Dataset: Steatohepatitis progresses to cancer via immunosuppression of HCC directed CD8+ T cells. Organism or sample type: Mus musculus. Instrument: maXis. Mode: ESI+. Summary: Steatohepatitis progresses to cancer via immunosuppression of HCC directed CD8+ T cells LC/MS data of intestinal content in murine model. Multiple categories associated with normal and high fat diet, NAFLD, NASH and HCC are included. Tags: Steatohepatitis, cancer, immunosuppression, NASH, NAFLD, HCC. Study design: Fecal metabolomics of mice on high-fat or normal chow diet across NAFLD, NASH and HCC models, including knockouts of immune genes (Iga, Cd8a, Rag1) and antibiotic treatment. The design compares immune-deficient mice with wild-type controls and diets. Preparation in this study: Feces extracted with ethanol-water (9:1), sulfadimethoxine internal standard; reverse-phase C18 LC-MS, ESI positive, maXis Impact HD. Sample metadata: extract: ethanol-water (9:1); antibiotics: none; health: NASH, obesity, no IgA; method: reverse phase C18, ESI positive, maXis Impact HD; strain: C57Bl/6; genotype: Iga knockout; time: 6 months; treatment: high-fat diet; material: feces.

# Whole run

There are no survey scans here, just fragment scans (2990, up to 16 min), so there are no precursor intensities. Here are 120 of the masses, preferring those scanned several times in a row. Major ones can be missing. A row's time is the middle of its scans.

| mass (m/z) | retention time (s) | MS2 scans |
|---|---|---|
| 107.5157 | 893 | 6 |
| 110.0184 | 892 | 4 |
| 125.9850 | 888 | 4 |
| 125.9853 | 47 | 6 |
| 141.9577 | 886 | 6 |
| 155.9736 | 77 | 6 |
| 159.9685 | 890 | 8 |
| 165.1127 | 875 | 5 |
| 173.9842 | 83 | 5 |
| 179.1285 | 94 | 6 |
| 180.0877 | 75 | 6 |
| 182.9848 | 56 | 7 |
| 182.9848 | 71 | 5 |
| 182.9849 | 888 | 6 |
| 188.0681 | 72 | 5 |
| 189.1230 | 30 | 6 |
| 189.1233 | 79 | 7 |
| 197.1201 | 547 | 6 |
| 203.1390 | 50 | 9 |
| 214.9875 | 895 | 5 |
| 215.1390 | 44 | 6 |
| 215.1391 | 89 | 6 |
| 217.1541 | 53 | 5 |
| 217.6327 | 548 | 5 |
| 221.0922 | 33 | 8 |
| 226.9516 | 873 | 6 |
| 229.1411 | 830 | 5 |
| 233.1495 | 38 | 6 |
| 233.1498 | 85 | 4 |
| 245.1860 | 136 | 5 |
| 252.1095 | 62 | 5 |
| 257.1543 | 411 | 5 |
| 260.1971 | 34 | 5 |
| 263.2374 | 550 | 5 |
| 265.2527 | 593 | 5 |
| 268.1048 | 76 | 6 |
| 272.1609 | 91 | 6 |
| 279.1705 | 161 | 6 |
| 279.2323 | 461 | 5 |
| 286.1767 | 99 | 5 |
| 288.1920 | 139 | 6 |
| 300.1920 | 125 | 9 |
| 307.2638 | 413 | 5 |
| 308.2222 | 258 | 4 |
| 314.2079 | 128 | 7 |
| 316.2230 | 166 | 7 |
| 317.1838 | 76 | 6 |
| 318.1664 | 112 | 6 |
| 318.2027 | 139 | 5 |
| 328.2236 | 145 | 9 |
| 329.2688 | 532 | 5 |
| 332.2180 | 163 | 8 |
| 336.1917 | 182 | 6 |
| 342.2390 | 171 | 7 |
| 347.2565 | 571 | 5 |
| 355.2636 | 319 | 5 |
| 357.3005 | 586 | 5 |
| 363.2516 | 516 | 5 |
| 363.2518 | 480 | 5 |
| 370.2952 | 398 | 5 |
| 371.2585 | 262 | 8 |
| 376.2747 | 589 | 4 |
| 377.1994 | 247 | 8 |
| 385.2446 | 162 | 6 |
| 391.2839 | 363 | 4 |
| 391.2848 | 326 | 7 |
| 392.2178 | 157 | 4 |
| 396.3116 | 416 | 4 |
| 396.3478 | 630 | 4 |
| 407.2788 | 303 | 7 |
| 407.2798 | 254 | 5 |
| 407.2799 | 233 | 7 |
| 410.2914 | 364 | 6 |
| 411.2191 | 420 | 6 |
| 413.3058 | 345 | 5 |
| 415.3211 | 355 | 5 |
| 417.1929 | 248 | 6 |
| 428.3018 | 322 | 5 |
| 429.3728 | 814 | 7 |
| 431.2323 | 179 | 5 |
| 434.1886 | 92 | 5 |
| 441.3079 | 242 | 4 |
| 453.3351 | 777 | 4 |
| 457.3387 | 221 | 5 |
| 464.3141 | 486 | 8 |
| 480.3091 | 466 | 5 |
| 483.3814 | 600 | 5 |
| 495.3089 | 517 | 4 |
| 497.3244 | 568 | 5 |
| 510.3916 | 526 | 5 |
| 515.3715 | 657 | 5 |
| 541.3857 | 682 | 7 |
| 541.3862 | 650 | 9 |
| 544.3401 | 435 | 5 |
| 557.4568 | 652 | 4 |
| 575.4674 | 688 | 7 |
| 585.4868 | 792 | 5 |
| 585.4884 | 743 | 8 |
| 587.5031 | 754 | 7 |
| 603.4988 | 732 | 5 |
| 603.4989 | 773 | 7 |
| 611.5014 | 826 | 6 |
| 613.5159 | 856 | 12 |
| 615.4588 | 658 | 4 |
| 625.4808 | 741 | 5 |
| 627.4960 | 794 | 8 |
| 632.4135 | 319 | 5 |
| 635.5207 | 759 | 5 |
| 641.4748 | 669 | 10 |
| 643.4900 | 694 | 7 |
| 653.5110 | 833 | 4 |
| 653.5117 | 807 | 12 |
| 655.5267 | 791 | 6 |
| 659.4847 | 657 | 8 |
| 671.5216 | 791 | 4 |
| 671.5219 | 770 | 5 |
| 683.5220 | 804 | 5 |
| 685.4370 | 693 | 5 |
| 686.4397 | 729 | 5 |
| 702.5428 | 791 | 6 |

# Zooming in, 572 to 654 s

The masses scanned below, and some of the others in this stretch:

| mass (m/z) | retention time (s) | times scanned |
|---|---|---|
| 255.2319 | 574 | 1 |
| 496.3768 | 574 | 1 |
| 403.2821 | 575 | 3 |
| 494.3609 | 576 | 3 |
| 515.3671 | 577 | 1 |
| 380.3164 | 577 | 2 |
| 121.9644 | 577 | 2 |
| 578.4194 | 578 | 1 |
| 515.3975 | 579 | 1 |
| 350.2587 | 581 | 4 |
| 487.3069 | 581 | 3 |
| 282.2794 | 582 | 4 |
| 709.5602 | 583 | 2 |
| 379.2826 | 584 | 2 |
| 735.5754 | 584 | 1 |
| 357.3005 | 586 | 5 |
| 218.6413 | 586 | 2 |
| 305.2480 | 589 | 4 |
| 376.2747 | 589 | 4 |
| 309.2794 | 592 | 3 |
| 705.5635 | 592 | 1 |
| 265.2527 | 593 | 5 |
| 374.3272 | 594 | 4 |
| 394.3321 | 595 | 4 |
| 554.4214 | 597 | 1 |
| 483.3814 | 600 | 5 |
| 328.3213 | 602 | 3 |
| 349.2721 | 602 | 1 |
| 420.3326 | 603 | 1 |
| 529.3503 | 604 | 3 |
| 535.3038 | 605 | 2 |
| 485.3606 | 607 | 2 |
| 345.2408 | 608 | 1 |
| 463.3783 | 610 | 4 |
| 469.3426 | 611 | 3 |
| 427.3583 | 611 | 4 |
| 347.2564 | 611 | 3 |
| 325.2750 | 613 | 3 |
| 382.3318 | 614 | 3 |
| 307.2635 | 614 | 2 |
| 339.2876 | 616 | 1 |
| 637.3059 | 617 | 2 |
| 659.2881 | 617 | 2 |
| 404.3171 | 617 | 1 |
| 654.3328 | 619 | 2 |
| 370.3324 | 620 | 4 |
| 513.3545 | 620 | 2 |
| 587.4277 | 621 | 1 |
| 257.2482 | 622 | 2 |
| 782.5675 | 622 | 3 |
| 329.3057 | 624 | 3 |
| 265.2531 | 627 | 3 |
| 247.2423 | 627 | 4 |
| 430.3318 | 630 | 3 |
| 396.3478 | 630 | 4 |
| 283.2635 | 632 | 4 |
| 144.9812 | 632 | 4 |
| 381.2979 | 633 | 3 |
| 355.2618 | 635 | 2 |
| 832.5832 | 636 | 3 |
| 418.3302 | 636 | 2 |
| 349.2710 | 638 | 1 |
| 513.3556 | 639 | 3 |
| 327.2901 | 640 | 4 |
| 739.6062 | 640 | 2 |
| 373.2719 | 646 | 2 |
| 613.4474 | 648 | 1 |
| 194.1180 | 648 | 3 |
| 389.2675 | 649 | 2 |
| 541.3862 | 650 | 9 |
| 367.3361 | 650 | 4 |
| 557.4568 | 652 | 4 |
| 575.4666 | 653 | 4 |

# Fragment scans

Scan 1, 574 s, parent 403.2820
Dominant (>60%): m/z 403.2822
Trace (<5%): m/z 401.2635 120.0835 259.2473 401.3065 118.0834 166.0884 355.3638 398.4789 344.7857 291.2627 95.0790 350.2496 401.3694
Best ion formula, uncertain: C23H40NaO4+. Another ion of the same compound would help confirm this.

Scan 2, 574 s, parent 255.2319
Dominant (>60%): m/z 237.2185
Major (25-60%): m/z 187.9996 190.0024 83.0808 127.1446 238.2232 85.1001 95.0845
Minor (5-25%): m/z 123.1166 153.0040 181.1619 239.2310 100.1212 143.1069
Best ion formula, uncertain: C16H31O2+. Much of the strong signal is not assigned to this ion.

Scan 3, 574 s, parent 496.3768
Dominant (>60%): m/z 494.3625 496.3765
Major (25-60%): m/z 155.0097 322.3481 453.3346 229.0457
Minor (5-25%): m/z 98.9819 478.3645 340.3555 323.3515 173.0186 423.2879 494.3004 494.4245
Best ion formula, uncertain: C25H55NO6P+. A better scan would help confirm this.

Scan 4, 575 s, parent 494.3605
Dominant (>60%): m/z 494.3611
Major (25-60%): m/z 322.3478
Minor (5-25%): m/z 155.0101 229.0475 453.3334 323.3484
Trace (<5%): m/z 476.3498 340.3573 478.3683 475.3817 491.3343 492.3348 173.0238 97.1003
Ion formula C25H53NO6P+; adduct and structure open. A better scan would help confirm this.

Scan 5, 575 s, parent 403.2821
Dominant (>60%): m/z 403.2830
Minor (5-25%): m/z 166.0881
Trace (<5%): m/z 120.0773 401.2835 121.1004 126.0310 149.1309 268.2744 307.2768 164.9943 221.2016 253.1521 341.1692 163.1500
Best ion formula, uncertain: C23H40NaO4+. Another ion of the same compound would help confirm this.

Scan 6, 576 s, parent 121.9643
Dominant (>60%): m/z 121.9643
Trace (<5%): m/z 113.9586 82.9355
Reads as inorganic or metal-containing ion. A better scan would help confirm this. (p = 0.71)

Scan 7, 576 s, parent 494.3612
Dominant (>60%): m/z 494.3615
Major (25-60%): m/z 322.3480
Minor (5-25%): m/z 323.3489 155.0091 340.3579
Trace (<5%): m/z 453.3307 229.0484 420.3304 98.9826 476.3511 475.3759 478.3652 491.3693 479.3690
Ion formula C25H53NO6P+; adduct and structure open.

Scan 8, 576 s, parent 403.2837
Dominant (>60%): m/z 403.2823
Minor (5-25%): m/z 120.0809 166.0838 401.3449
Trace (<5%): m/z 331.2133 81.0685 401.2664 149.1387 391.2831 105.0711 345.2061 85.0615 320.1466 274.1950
Small ions: 149.1387 C5H17N4O+, 120.0809 C8H10N+. Often a marker: 120.0809 (phenylalanine immonium); isomers are possible. Formula: undetermined. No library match.

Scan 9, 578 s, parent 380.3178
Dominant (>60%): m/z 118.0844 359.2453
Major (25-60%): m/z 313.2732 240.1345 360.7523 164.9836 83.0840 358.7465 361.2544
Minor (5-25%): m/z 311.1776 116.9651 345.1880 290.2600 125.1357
Formula: undetermined. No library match.

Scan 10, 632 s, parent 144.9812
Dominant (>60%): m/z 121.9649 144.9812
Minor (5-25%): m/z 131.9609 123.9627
Reads as inorganic or metal-containing ion. (p = 0.80)

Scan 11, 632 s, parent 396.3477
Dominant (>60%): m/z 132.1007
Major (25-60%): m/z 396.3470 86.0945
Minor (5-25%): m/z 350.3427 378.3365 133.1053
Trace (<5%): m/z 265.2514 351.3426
A weak lead: FA 18:1 amide of leucine, C24H45NO3, [M+H]+. A better scan would help confirm this. (p = 0.69).
Peaks:
  m/z 132.1007 C6H14NO2+
  m/z 265.2514 C18H33O+
  m/z 378.3365 C24H44NO2+
  m/z 396.3470 C24H46NO3+ (precursor)

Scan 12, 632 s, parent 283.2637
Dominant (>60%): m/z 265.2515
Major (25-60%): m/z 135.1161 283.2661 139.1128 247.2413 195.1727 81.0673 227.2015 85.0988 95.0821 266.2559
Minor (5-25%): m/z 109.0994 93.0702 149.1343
Ion formula C18H35O2+; adduct and structure open.

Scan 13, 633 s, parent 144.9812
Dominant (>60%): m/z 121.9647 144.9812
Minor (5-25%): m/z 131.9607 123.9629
Reads as inorganic or metal-containing ion. (p = 0.80)

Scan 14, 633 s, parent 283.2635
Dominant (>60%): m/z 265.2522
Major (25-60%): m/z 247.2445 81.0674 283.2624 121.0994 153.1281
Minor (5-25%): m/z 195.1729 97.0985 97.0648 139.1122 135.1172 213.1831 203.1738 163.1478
Ion formula C18H35O2+; adduct and structure open.

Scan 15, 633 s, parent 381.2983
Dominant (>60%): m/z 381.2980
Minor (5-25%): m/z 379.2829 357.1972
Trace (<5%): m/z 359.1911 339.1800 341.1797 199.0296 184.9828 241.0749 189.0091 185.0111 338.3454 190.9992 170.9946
Best ion formula, uncertain: C21H42NaO4+. A better scan would help confirm this.

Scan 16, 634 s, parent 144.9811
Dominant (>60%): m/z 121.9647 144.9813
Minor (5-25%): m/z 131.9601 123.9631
Reads as inorganic or metal-containing ion. (p = 0.80)

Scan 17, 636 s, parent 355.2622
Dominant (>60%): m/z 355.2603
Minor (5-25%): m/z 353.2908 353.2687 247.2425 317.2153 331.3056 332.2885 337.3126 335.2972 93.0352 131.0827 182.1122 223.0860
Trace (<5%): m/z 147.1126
Best ion formula, uncertain: C22H36NaO2+. Another ion of the same compound would help confirm this.

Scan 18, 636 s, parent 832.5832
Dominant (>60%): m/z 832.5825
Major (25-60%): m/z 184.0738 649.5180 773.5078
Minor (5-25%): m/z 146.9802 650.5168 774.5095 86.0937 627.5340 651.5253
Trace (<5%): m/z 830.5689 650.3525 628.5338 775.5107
Best ion formula, uncertain: C46H84NNaO8P+. (p = 0.61).
Peaks:
  m/z 184.0738 C5H15NO4P+
  m/z 627.5340 C41H71O4+
  m/z 773.5078 C43H75NaO8P+
  m/z 832.5825 C46H84NNaO8P+ (precursor)

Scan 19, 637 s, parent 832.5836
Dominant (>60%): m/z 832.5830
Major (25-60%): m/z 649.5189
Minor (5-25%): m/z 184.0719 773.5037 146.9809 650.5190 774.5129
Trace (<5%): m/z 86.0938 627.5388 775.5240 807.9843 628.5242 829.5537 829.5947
Best ion formula, uncertain: C46H84NNaO8P+. (p = 0.61).
Peaks:
  m/z 146.9809 C2H5NaO4P+
  m/z 628.5242 C38H71NNaO4+
  m/z 649.5189 C43H69O4+
  m/z 773.5037 C43H75NaO8P+
  m/z 774.5129 C43H76NaO8P+•
  m/z 775.5240 C43H77NaO8P+
  m/z 832.5830 C46H84NNaO8P+ (precursor)

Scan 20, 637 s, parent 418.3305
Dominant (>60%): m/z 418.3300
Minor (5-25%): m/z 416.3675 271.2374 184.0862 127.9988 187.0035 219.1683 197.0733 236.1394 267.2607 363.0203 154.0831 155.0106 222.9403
Best ion formula, uncertain: C26H44NO3+. A better scan would help confirm this.

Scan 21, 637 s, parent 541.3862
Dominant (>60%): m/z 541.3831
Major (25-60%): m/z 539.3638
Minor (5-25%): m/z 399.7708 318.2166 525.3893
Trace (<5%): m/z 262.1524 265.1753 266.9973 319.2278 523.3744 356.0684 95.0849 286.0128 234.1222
Losses from the precursor: H2O to 523.3744. Small ions: 95.0849 C7H11+. Formula: undetermined. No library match.

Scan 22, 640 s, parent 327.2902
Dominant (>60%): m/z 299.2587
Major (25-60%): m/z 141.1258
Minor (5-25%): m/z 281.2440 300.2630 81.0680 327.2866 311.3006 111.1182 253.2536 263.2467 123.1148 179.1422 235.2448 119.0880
C20H39O3+; most likely C20H38O3 as [M+H]+. No structure assigned. A better scan would help confirm this. (p = 0.78).
Peaks:
  m/z 179.1422 C12H19O+
  m/z 299.2587 C18H35O3+
  m/z 327.2866 C20H39O3+ (precursor)

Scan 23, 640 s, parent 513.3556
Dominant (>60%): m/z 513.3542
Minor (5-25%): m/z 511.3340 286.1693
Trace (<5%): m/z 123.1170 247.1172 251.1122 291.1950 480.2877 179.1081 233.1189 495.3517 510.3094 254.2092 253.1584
Best ion formula, uncertain: C30H50NaO5+. A better scan would help confirm this.

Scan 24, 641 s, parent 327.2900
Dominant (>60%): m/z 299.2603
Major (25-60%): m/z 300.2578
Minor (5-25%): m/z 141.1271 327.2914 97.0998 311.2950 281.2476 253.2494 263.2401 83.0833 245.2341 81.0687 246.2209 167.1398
Ion formula C20H39O3+; adduct and structure open. A better scan would help confirm this.

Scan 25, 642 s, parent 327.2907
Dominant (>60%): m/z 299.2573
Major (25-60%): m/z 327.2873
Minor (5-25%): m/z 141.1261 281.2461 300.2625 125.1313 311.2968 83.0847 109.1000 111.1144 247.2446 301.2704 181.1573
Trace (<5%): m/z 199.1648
C20H39O3+; most likely C20H38O3 as [M+H]+. No structure assigned. A better scan would help confirm this. (p = 0.78).
Peaks:
  m/z 83.0847 C6H11+
  m/z 109.1000 C8H13+
  m/z 125.1313 C9H17+
  m/z 141.1261 C9H17O+
  m/z 181.1573 C12H21O+
  m/z 281.2461 C18H33O2+
  m/z 299.2573 C18H35O3+
  m/z 327.2873 C20H39O3+ (precursor)

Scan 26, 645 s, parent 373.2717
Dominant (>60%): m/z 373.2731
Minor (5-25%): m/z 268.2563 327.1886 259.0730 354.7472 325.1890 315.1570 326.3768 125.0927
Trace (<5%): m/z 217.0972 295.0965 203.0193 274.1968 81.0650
Best ion formula, uncertain: C24H37O3+. A better scan would help confirm this.

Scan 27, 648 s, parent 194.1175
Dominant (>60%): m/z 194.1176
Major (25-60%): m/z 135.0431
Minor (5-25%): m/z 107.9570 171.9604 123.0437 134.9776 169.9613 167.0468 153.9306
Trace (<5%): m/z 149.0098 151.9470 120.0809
C11H16NO2+; most likely C11H15NO2 as [M+H]+. No structure assigned.

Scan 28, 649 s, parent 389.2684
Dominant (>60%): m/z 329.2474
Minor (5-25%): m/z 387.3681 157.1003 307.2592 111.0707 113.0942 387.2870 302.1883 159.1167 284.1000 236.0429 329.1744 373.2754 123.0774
Best ion formula, uncertain: C24H37O4+. (p = 0.70).
Peaks:
  m/z 157.1003 C12H13+
  m/z 159.1167 C12H15+
  m/z 302.1883 C19H26O3+•
  m/z 329.2474 C22H33O2+
Candidates for C24H36O4 [M+H]+, with the chance of each:
  CC(=O)OC1CCC2(C)C3CCC4(C)C(C(C)=O)CCC4C3CC3(C)OC32C1: 5%
  C=C1CC2C(CCC3(C)C2CCC32OCCO2)C2(C)CCC(OC(C)=O)CC12: 4%
  CC(=O)OC1CCC2(C)C(CCC3C4CC(C)C(C(C)=O)C4(C)CC(=O)C32)C1: 4%
  not listed: 87%

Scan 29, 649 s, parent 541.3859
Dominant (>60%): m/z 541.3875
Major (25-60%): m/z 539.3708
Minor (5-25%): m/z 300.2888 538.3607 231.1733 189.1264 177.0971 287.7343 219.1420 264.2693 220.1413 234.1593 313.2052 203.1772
Best ion formula, uncertain: C34H53O5+. A better scan would help confirm this.

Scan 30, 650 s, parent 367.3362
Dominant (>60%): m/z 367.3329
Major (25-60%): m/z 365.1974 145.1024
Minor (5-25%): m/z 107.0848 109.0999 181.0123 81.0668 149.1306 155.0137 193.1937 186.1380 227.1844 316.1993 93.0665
Best ion formula, uncertain: C27H43+. A better scan would help confirm this.

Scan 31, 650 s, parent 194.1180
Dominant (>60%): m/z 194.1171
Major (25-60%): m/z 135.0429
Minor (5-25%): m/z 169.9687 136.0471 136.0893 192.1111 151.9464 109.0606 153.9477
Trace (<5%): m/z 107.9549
Best ion formula, uncertain: C11H16NO2+.

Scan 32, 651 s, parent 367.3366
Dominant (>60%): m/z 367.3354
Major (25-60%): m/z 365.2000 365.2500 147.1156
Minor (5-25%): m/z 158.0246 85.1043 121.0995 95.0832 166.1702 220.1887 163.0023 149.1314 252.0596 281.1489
Best ion formula, uncertain: C27H43+. A better scan would help confirm this. Much of the strong signal is not assigned to this ion.

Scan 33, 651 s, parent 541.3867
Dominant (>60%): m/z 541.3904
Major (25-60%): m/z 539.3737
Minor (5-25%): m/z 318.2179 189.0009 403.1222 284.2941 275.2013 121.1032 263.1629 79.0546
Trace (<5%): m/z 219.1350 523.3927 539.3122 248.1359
Best ion formula, uncertain: C34H53O5+. A better scan would help confirm this.

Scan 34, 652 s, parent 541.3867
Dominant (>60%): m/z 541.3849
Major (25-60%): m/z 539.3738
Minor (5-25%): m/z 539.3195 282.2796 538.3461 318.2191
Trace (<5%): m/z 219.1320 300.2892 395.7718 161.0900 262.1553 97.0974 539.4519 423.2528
Best ion formula, uncertain: C34H53O5+. A better scan would help confirm this.

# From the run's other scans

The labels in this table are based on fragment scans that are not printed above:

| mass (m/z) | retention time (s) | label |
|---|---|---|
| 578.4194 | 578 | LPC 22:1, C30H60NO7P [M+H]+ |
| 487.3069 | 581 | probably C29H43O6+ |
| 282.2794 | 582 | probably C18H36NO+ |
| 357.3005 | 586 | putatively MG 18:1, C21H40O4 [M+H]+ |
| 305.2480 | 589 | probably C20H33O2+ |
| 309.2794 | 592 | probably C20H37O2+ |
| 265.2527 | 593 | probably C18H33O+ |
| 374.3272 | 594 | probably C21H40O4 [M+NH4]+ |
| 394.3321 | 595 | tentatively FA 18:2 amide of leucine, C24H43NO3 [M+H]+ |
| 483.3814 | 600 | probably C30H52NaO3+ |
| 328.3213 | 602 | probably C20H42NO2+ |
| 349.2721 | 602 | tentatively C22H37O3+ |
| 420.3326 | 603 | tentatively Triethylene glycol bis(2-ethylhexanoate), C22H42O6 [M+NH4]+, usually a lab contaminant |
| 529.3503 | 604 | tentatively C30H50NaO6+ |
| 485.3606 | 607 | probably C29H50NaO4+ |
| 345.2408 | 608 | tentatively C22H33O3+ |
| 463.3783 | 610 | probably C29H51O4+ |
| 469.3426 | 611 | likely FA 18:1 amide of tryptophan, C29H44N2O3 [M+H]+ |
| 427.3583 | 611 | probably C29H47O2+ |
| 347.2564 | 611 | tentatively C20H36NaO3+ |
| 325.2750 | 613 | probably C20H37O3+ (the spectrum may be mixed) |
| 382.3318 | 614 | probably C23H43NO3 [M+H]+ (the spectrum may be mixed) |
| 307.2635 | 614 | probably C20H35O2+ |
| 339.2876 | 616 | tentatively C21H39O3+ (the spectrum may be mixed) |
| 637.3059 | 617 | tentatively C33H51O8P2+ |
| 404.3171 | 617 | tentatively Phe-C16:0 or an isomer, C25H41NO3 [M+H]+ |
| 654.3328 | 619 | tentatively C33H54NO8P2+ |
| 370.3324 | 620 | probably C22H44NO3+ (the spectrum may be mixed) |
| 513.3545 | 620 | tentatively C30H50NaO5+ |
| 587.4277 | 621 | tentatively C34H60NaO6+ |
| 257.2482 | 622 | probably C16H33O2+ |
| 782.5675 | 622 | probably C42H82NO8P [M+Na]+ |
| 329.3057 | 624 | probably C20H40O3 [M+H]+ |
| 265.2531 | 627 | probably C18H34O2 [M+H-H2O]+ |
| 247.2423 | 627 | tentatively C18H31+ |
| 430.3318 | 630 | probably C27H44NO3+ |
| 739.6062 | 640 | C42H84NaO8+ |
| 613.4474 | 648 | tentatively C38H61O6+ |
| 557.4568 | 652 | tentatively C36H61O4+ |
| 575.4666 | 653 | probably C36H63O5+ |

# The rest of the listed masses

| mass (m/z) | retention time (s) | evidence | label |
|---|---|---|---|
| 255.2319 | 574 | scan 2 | tentatively C16H31O2+ (the spectrum may be mixed) |
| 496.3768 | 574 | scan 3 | tentatively C25H55NO6P+ |
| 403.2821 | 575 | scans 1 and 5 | tentatively C23H40NaO4+ |
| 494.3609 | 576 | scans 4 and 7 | probably C25H53NO6P+ |
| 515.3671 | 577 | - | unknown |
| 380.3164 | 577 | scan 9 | unknown |
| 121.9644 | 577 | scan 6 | probably an inorganic or metal-containing ion |
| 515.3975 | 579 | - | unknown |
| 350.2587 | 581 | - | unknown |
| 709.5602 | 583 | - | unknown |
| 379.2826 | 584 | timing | probably [M+Na]+ of the molecule that gives 357.3005 (putatively MG 18:1) |
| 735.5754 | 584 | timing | probably [2M+Na]+ of the molecule that gives 357.3005 (putatively MG 18:1) |
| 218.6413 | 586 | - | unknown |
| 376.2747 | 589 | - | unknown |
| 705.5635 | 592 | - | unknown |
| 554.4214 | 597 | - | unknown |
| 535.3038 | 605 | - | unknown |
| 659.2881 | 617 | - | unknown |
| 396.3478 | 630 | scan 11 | tentatively FA 18:1 amide of leucine, C24H45NO3 [M+H]+ |
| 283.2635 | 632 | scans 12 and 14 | probably C18H35O2+ |
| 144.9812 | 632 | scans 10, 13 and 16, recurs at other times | probably an inorganic or metal-containing ion (perhaps background, or a peak's tail) |
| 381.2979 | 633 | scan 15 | tentatively C21H42NaO4+ |
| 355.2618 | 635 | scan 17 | tentatively C22H36NaO2+ |
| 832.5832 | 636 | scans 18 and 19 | tentatively C46H84NNaO8P+ |
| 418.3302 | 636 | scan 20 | tentatively C26H44NO3+ |
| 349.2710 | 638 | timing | probably [M+Na]+ of the molecule that gives 327.2901 (C20H38O3) |
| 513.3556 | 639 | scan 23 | tentatively C30H50NaO5+ |
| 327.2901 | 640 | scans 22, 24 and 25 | probably C20H38O3 [M+H]+ |
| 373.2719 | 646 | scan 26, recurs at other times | tentatively C24H37O3+ (perhaps background, or a peak's tail) |
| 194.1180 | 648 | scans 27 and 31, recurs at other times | probably C11H15NO2 [M+H]+ (perhaps background, or a peak's tail) |
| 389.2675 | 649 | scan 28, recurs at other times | tentatively C24H37O4+ (perhaps background, or a peak's tail) |
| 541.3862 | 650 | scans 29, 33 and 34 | tentatively C34H53O5+ |
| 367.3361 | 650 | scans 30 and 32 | tentatively C27H43+ |

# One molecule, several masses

- At 586 s, 3 masses probably come from one molecule, putatively MG 18:1 (C21H40O4): 357.3005 [M+H]+, 379.2826 [M+Na]+ and 735.5754 [2M+Na]+.
- At 640 s, 2 masses probably come from one molecule, C20H38O3: 327.2901 [M+H]+ and 349.2710 [M+Na]+.